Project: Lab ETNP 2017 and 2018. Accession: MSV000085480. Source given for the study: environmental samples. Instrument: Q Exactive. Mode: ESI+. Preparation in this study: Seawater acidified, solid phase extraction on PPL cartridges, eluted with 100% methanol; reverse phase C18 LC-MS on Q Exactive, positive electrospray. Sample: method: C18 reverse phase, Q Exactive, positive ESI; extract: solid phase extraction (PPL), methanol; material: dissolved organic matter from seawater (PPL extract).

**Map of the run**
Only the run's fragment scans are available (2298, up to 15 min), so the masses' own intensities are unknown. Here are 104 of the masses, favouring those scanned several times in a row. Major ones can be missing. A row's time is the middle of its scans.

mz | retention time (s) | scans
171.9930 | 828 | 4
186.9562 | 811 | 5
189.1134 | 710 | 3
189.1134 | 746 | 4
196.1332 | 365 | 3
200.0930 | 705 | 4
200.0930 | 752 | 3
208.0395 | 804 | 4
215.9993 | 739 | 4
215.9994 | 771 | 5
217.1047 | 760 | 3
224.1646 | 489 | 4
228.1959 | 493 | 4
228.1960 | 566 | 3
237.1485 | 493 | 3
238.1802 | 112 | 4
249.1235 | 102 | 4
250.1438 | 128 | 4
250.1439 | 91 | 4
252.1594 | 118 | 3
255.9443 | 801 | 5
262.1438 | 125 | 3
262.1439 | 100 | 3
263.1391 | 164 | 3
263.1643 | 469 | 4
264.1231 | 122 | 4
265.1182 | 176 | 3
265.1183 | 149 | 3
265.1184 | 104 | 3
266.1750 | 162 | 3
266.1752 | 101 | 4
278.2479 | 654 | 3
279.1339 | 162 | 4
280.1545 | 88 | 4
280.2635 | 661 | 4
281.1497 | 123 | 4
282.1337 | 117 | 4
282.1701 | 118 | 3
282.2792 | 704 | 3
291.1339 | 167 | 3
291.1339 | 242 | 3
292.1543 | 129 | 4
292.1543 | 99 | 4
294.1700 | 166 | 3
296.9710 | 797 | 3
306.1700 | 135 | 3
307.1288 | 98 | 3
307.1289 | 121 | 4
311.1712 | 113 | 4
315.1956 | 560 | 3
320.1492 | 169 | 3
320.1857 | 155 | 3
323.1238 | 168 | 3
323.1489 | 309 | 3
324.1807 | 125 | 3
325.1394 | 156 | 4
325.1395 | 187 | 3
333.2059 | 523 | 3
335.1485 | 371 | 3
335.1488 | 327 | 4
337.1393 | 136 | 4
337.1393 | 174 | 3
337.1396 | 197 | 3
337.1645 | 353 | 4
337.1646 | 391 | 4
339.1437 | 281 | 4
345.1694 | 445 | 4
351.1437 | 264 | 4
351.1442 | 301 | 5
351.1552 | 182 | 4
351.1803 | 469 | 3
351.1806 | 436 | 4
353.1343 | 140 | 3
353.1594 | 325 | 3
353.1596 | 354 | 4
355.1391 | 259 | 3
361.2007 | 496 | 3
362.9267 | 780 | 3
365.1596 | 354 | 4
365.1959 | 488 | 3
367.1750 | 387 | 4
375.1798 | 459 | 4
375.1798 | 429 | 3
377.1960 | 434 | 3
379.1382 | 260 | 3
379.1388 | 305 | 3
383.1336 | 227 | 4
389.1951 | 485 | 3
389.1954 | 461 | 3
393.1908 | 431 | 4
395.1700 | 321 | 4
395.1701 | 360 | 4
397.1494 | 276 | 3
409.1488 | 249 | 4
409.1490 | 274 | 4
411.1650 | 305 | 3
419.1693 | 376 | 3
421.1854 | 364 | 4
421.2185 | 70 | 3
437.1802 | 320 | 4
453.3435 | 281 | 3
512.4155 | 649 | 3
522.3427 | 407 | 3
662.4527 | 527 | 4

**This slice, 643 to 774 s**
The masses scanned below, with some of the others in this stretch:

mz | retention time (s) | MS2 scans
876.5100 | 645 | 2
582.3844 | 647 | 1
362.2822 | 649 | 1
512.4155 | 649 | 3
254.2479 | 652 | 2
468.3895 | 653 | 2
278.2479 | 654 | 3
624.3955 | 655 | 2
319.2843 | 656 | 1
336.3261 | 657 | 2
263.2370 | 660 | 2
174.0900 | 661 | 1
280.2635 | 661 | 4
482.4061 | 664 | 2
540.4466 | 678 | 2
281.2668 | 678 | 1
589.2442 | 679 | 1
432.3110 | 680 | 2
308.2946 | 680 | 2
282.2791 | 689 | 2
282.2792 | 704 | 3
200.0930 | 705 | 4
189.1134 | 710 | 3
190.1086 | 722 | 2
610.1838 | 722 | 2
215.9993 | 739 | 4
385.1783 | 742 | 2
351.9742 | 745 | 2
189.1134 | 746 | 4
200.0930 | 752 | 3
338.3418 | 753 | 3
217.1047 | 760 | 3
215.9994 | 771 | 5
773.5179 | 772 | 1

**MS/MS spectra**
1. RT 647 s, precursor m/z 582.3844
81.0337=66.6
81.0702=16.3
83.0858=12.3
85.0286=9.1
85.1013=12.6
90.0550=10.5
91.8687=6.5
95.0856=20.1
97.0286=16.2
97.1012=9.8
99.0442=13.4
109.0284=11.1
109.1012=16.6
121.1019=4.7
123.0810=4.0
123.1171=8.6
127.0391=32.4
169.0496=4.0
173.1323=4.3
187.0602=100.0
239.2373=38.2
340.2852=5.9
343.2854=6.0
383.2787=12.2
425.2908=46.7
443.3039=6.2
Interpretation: Tentatively CCCCCCCCCCCCCCCC(=O)OC1C(O)C(COC(C)=O)OC(OCC(O)C(O)CO)C1O or a related isomer (C28H52O11, [M+NH4]+).
Peaks: 81.0337 C5H5O+ | 81.0702 C6H9+ | 83.0858 C6H11+ | 85.0286 C4H5O2+ | 85.1013 C6H13+ | 95.0856 C7H11+ | 97.0286 C5H5O2+ | 97.1012 C7H13+ | 99.0442 C5H7O2+ | 109.0284 C6H5O2+ | 109.1012 C8H13+ | 121.1019 C9H13+ | 123.0810 C8H11O+ | 123.1171 C9H15+ | 127.0391 C6H7O3+ | 169.0496 C8H9O4+ | 173.1323 C13H17+ | 187.0602 C8H11O5+ | 239.2373 C16H31O+ | 340.2852 C20H38NO3+ | 343.2854 C20H39O4+

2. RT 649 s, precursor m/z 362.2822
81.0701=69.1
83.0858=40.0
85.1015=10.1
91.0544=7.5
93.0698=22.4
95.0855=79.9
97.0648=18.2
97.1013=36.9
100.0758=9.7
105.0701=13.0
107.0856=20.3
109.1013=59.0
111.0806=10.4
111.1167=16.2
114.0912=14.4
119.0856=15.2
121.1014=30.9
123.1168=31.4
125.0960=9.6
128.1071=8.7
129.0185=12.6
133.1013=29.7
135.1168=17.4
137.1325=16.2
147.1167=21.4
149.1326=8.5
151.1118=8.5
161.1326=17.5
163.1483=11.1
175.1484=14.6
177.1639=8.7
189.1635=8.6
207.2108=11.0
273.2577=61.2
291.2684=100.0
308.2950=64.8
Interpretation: Low-mass fragments fit 163.1483 C12H19+, 161.1326 C12H17+, 151.1118 C10H15O+, 149.1326 C11H17+, 147.1167 C11H15+, 137.1325 C10H17+, 135.1168 C10H15+, 133.1013 C10H13+, 129.0185 C5H5O4+, 128.1071 C7H14NO+, 125.0960 C8H13O+, 123.1168 C9H15+, 121.1014 C9H13+, 119.0856 C9H11+, 114.0912 C6H12NO+, 111.1167 C8H15+, 111.0806 C7H11O+, 109.1013 C8H13+, 107.0856 C8H11+, 105.0701 C8H9+, 100.0758 C5H10NO+, 97.1013 C7H13+, 97.0648 C6H9O+, 95.0855 C7H11+, 93.0698 C7H9+, 91.0544 C7H7+, 85.1015 C6H13+, 83.0858 C6H11+, 81.0701 C6H9+. No formula scored well. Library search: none.

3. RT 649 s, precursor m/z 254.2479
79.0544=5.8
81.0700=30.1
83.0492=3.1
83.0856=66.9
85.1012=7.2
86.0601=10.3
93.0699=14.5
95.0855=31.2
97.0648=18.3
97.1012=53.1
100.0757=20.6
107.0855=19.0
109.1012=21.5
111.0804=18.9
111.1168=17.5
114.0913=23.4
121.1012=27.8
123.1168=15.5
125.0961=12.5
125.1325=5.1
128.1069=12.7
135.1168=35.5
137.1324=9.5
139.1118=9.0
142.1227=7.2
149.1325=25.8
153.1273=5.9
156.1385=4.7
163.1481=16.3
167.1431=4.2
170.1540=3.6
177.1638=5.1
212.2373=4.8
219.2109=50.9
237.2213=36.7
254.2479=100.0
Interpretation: C16H32NO+; most likely C16H31NO as [M+H]+. No structure assigned. Class: Fatty Acyls.
Peaks: 79.0544 C6H7+ | 81.0700 C6H9+ | 83.0492 C5H7O+ | 83.0856 C6H11+ | 85.1012 C6H13+ | 86.0601 C4H8NO+ | 93.0699 C7H9+ | 95.0855 C7H11+ | 97.0648 C6H9O+ | 97.1012 C7H13+ | 100.0757 C5H10NO+ | 107.0855 C8H11+ | 109.1012 C8H13+ | 111.0804 C7H11O+ | 111.1168 C8H15+ | 114.0913 C6H12NO+ | 121.1012 C9H13+ | 123.1168 C9H15+ | 125.0961 C8H13O+ | 125.1325 C9H17+ | 128.1069 C7H14NO+ | 135.1168 C10H15+ | 137.1324 C10H17+ | 139.1118 C9H15O+ | 142.1227 C8H16NO+ | 153.1273 C10H17O+ | 156.1385 C9H18NO+ (loss of C7H14) | 167.1431 C11H19O+ (loss of C5H13N) | 170.1540 C10H20NO+ (loss of C6H12) | 177.1638 C13H21+ | 212.2373 C14H30N+ (loss of C2H2O) | 219.2109 C16H27+ (loss of H2O + NH3) | 237.2213 C16H29O+ (loss of NH3) | 254.2479 precursor

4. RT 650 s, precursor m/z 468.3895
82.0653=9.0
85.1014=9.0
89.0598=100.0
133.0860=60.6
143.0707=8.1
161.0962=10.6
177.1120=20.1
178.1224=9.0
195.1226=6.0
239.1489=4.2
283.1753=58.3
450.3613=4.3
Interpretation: C24H54NO7+; most likely C24H50O7 as [M+NH4]+. No structure assigned. Class: Organooxygen compounds.
Chance of each structure for C24H50O7 [M+NH4]+: Hexaethylene glycol monododecyl ether, CCCCCCCCCCCCOCCOCCOCCOCCOCCOCCO: 0.38 | CCCCCCCCCCC(C)OCCOCCOCCOCCOCCOCCO (in silico): 0.05 | other: 0.57
Peaks: 85.1014 C6H13+ | 143.0707 C7H11O3+ | 161.0962 C11H13O+ | 178.1224 C11H16NO+ | 195.1226 C8H19O5+ | 239.1489 C10H23O6+ | 283.1753 C12H27O7+

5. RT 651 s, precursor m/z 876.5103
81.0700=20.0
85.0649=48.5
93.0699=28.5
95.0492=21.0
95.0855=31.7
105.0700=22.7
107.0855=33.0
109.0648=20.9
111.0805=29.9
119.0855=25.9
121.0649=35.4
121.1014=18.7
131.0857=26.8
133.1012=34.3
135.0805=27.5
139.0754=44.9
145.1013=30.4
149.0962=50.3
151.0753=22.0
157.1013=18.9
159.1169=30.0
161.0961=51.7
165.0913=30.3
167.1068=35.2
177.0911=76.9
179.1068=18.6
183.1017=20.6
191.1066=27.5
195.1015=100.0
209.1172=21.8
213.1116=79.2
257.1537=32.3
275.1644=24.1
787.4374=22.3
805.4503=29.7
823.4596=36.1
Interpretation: Tentatively CC1=CC(C)CC2(C)CCC(O2)C23CCC(C)(CC(O2)C2OC(C)(CC2=O)C2OC4(CCCC(O4)C(C)C(=O)OC4CC(C5(O)OCCC(C)C5O)OC4C=C1)CCC2O)O3 or a related isomer (C47H70O14, [M+NH4]+).
Peaks: 81.0700 C6H9+ | 85.0649 C5H9O+ | 93.0699 C7H9+ | 95.0492 C6H7O+ | 95.0855 C7H11+ | 105.0700 C8H9+ | 107.0855 C8H11+ | 109.0648 C7H9O+ | 111.0805 C7H11O+ | 119.0855 C9H11+ | 121.0649 C8H9O+ | 121.1014 C9H13+ | 131.0857 C10H11+ | 133.1012 C10H13+ | 135.0805 C9H11O+ | 139.0754 C8H11O2+ | 145.1013 C11H13+ | 149.0962 C10H13O+ | 151.0753 C9H11O2+ | 157.1013 C12H13+ | 159.1169 C12H15+ | 161.0961 C11H13O+ | 165.0913 C10H13O2+ | 167.1068 C10H15O2+ | 177.0911 C11H13O2+ | 179.1068 C11H15O2+ | 183.1017 C10H15O3+ | 191.1066 C12H15O2+ | 195.1015 C11H15O3+ | 209.1172 C12H17O3+ | 213.1116 C11H17O4+ | 257.1537 C17H21O2+ | 275.1644 C17H23O3+ | 805.4503 C47H65O11+

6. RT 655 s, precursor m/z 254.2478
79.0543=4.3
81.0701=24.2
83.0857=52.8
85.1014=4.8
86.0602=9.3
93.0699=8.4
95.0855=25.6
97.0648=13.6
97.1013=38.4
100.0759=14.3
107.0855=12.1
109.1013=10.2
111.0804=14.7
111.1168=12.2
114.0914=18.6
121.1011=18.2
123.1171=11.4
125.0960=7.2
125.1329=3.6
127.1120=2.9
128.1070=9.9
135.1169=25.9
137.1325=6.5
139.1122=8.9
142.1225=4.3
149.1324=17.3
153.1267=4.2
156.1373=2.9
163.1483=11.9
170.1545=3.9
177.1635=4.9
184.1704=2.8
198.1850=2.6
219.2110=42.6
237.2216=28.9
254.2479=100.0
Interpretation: C16H32NO+; most likely C16H31NO as [M+H]+. No structure assigned. Class: Fatty Acyls.
Peaks: 79.0543 C6H7+ | 81.0701 C6H9+ | 83.0857 C6H11+ | 85.1014 C6H13+ | 86.0602 C4H8NO+ | 93.0699 C7H9+ | 95.0855 C7H11+ | 97.0648 C6H9O+ | 97.1013 C7H13+ | 100.0759 C5H10NO+ | 107.0855 C8H11+ | 109.1013 C8H13+ | 111.0804 C7H11O+ | 111.1168 C8H15+ | 114.0914 C6H12NO+ | 121.1011 C9H13+ | 123.1171 C9H15+ | 125.0960 C8H13O+ | 125.1329 C9H17+ | 127.1120 C8H15O+ | 128.1070 C7H14NO+ | 135.1169 C10H15+ | 137.1325 C10H17+ | 139.1122 C9H15O+ | 142.1225 C8H16NO+ | 153.1267 C10H17O+ | 170.1545 C10H20NO+ (loss of C6H12) | 177.1635 C13H21+ | 184.1704 C11H22NO+ (loss of C5H10) | 198.1850 C12H24NO+ (loss of C4H8) | 219.2110 C16H27+ (loss of H2O + NH3) | 237.2216 C16H29O+ (loss of NH3) | 254.2479 precursor

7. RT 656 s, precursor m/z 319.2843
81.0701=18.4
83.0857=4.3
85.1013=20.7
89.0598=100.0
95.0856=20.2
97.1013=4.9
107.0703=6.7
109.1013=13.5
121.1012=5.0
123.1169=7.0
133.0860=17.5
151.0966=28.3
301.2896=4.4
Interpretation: [M+H]+ of C18H38O4; probably Triethylene Glycol Monododecyl Ether, CCCCCCCCCCCCOCCOCCOCCO or a near isomer. Class: Organooxygen compounds.
Peaks: 81.0701 C6H9+ | 83.0857 C6H11+ | 85.1013 C6H13+ | 95.0856 C7H11+ | 97.1013 C7H13+ | 107.0703 C4H11O3+ | 109.1013 C8H13+ | 121.1012 C9H13+ | 123.1169 C9H15+ | 151.0966 C6H15O4+

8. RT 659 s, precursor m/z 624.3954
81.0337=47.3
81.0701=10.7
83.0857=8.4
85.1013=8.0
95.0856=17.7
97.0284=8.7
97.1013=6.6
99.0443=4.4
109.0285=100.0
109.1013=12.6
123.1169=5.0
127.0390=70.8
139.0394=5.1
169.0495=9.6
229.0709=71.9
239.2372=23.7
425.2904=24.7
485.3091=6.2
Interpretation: Tentatively CCCCCCCCCCCCCCCC(=O)OC1C(O)C(COC(C)=O)OC(OCC(O)C(O)CO)C1OC(C)=O or a related isomer (C30H54O12, [M+NH4]+). Class: Saccharolipids.
Chance of each structure for C30H54O12 [M+NH4]+: CCCCCCCCCCCCCCCC(=O)OC1C(O)C(COC(C)=O)OC(OCC(O)C(O)CO)C1OC(C)=O: 0.09 | CCCCCCCCCCCCCCCC(=O)OC1C(OC(C)=O)C(CO)OC(OCC(O)C(O)CO)C1OC(C)=O (in silico): 0.03 | other: 0.88
Peaks: 81.0337 C5H5O+ | 81.0701 C6H9+ | 83.0857 C6H11+ | 85.1013 C6H13+ | 95.0856 C7H11+ | 97.0284 C5H5O2+ | 97.1013 C7H13+ | 99.0443 C5H7O2+ | 109.0285 C6H5O2+ | 109.1013 C8H13+ | 123.1169 C9H15+ | 127.0390 C6H7O3+ | 139.0394 C7H7O3+ | 169.0495 C8H9O4+ | 229.0709 C10H13O6+ | 239.2372 C16H31O+

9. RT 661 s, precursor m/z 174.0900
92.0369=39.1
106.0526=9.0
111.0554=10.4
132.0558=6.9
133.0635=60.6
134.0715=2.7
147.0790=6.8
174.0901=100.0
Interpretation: Precursor loses HCN to 147.0790. Low-mass fragments fit 132.0558 C7H6N3+. No formula scored well. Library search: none.

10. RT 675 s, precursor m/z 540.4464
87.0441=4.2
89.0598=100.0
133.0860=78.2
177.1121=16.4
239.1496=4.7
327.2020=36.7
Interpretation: Tentatively CCCCCCCCCCCCCCOCCOCCOCCOCCOCCOCCOCCO or a related isomer (C28H58O8, [M+NH4]+). Class: Organooxygen compounds.
Peaks: 87.0441 C4H7O2+ | 239.1496 C10H23O6+ | 327.2020 C14H31O8+

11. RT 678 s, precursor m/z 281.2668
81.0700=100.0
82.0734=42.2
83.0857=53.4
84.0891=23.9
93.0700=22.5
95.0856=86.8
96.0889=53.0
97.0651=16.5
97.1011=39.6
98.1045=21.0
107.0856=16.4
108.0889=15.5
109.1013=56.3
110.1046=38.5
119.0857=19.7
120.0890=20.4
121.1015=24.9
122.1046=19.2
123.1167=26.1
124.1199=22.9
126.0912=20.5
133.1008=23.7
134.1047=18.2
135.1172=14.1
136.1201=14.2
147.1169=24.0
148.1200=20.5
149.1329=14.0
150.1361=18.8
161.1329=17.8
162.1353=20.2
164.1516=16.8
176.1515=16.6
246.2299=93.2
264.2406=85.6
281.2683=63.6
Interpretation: Tentatively the lipid FA 18:2 amide (C18H33NO, [M+H]+). The selected precursor is its M+1 isotope peak.

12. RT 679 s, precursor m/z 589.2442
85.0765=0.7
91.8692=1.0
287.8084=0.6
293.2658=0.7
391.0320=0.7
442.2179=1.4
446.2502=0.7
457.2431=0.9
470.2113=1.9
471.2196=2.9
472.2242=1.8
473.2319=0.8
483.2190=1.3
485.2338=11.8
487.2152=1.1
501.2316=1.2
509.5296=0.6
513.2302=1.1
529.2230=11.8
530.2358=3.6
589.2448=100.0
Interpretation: Tentative composition C35H33N4O5+.
Chance of each structure for C35H32N4O5 [M+H]+: C=CC1=C(C)c2cc3[nH]c(c(C=CC(=O)O)c3C)c3c4nc(cc5[nH]c(cc1n2)c(C)c5CC)C(C)=C4C(=O)C3C(=O)OC: 0.27 | other: 0.73
Peaks: 85.0765 C4H9N2+ | 442.2179 C32H28NO+ | 470.2113 C33H28NO2+ | 483.2190 C32H27N4O+ | 501.2316 C34H31NO3+• | 529.2230 C33H29N4O3+ (loss of C2H4O2) | 589.2448 precursor

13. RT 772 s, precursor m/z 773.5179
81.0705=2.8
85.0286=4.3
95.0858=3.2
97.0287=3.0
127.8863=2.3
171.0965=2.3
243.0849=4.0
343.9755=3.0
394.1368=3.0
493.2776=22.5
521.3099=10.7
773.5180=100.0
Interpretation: Low-mass fragments fit 97.0287 C5H5O2+, 95.0858 C7H11+, 85.0286 C4H5O2+. No formula scored well. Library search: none.

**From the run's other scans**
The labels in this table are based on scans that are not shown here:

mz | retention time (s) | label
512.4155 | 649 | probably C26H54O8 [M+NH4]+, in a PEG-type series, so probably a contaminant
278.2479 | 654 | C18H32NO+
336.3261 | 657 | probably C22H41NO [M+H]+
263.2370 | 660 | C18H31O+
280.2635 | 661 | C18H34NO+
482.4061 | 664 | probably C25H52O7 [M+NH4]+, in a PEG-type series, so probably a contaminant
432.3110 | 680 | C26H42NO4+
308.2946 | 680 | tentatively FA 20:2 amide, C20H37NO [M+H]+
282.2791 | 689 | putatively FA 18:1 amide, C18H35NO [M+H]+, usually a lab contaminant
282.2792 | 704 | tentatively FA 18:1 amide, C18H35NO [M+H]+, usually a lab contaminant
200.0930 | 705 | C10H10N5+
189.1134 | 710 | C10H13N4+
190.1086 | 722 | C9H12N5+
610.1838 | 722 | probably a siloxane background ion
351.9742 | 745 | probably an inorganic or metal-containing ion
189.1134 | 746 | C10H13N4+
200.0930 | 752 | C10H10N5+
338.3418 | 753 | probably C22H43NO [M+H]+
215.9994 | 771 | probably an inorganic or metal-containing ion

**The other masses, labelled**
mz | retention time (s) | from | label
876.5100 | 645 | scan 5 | tentatively CC1=CC(C)CC2(C)CCC(O2)C23CCC(C)(CC(O2)C2OC(C)(CC2=O)C2OC4(CCCC(O4)C(C)C(=O)OC4CC(C5(O)OCCC(C)C5O)OC4C=C1)CCC2O)O3 or an isomer, C47H70O14 [M+NH4]+
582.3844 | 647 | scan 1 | tentatively CCCCCCCCCCCCCCCC(=O)OC1C(O)C(COC(C)=O)OC(OCC(O)C(O)CO)C1O or an isomer, C28H52O11 [M+NH4]+
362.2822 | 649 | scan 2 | unknown
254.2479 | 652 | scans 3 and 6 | probably C16H31NO [M+H]+
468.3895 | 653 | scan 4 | probably C24H50O7 [M+NH4]+, in a PEG-type series, so probably a contaminant
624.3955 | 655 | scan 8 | tentatively CCCCCCCCCCCCCCCC(=O)OC1C(O)C(COC(C)=O)OC(OCC(O)C(O)CO)C1OC(C)=O or an isomer, C30H54O12 [M+NH4]+
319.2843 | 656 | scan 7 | likely Triethylene Glycol Monododecyl Ether or an isomer, C18H38O4 [M+H]+, usually a lab contaminant
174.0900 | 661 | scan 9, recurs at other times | unknown (perhaps background, or a peak's tail)
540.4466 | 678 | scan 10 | tentatively CCCCCCCCCCCCCCOCCOCCOCCOCCOCCOCCOCCO or an isomer, C28H58O8 [M+NH4]+, usually a lab contaminant
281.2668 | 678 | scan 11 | perhaps an isotope peak of C18H34NO+
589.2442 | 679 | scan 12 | tentatively C35H33N4O5+
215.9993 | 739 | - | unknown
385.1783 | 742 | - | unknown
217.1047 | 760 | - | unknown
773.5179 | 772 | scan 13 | unknown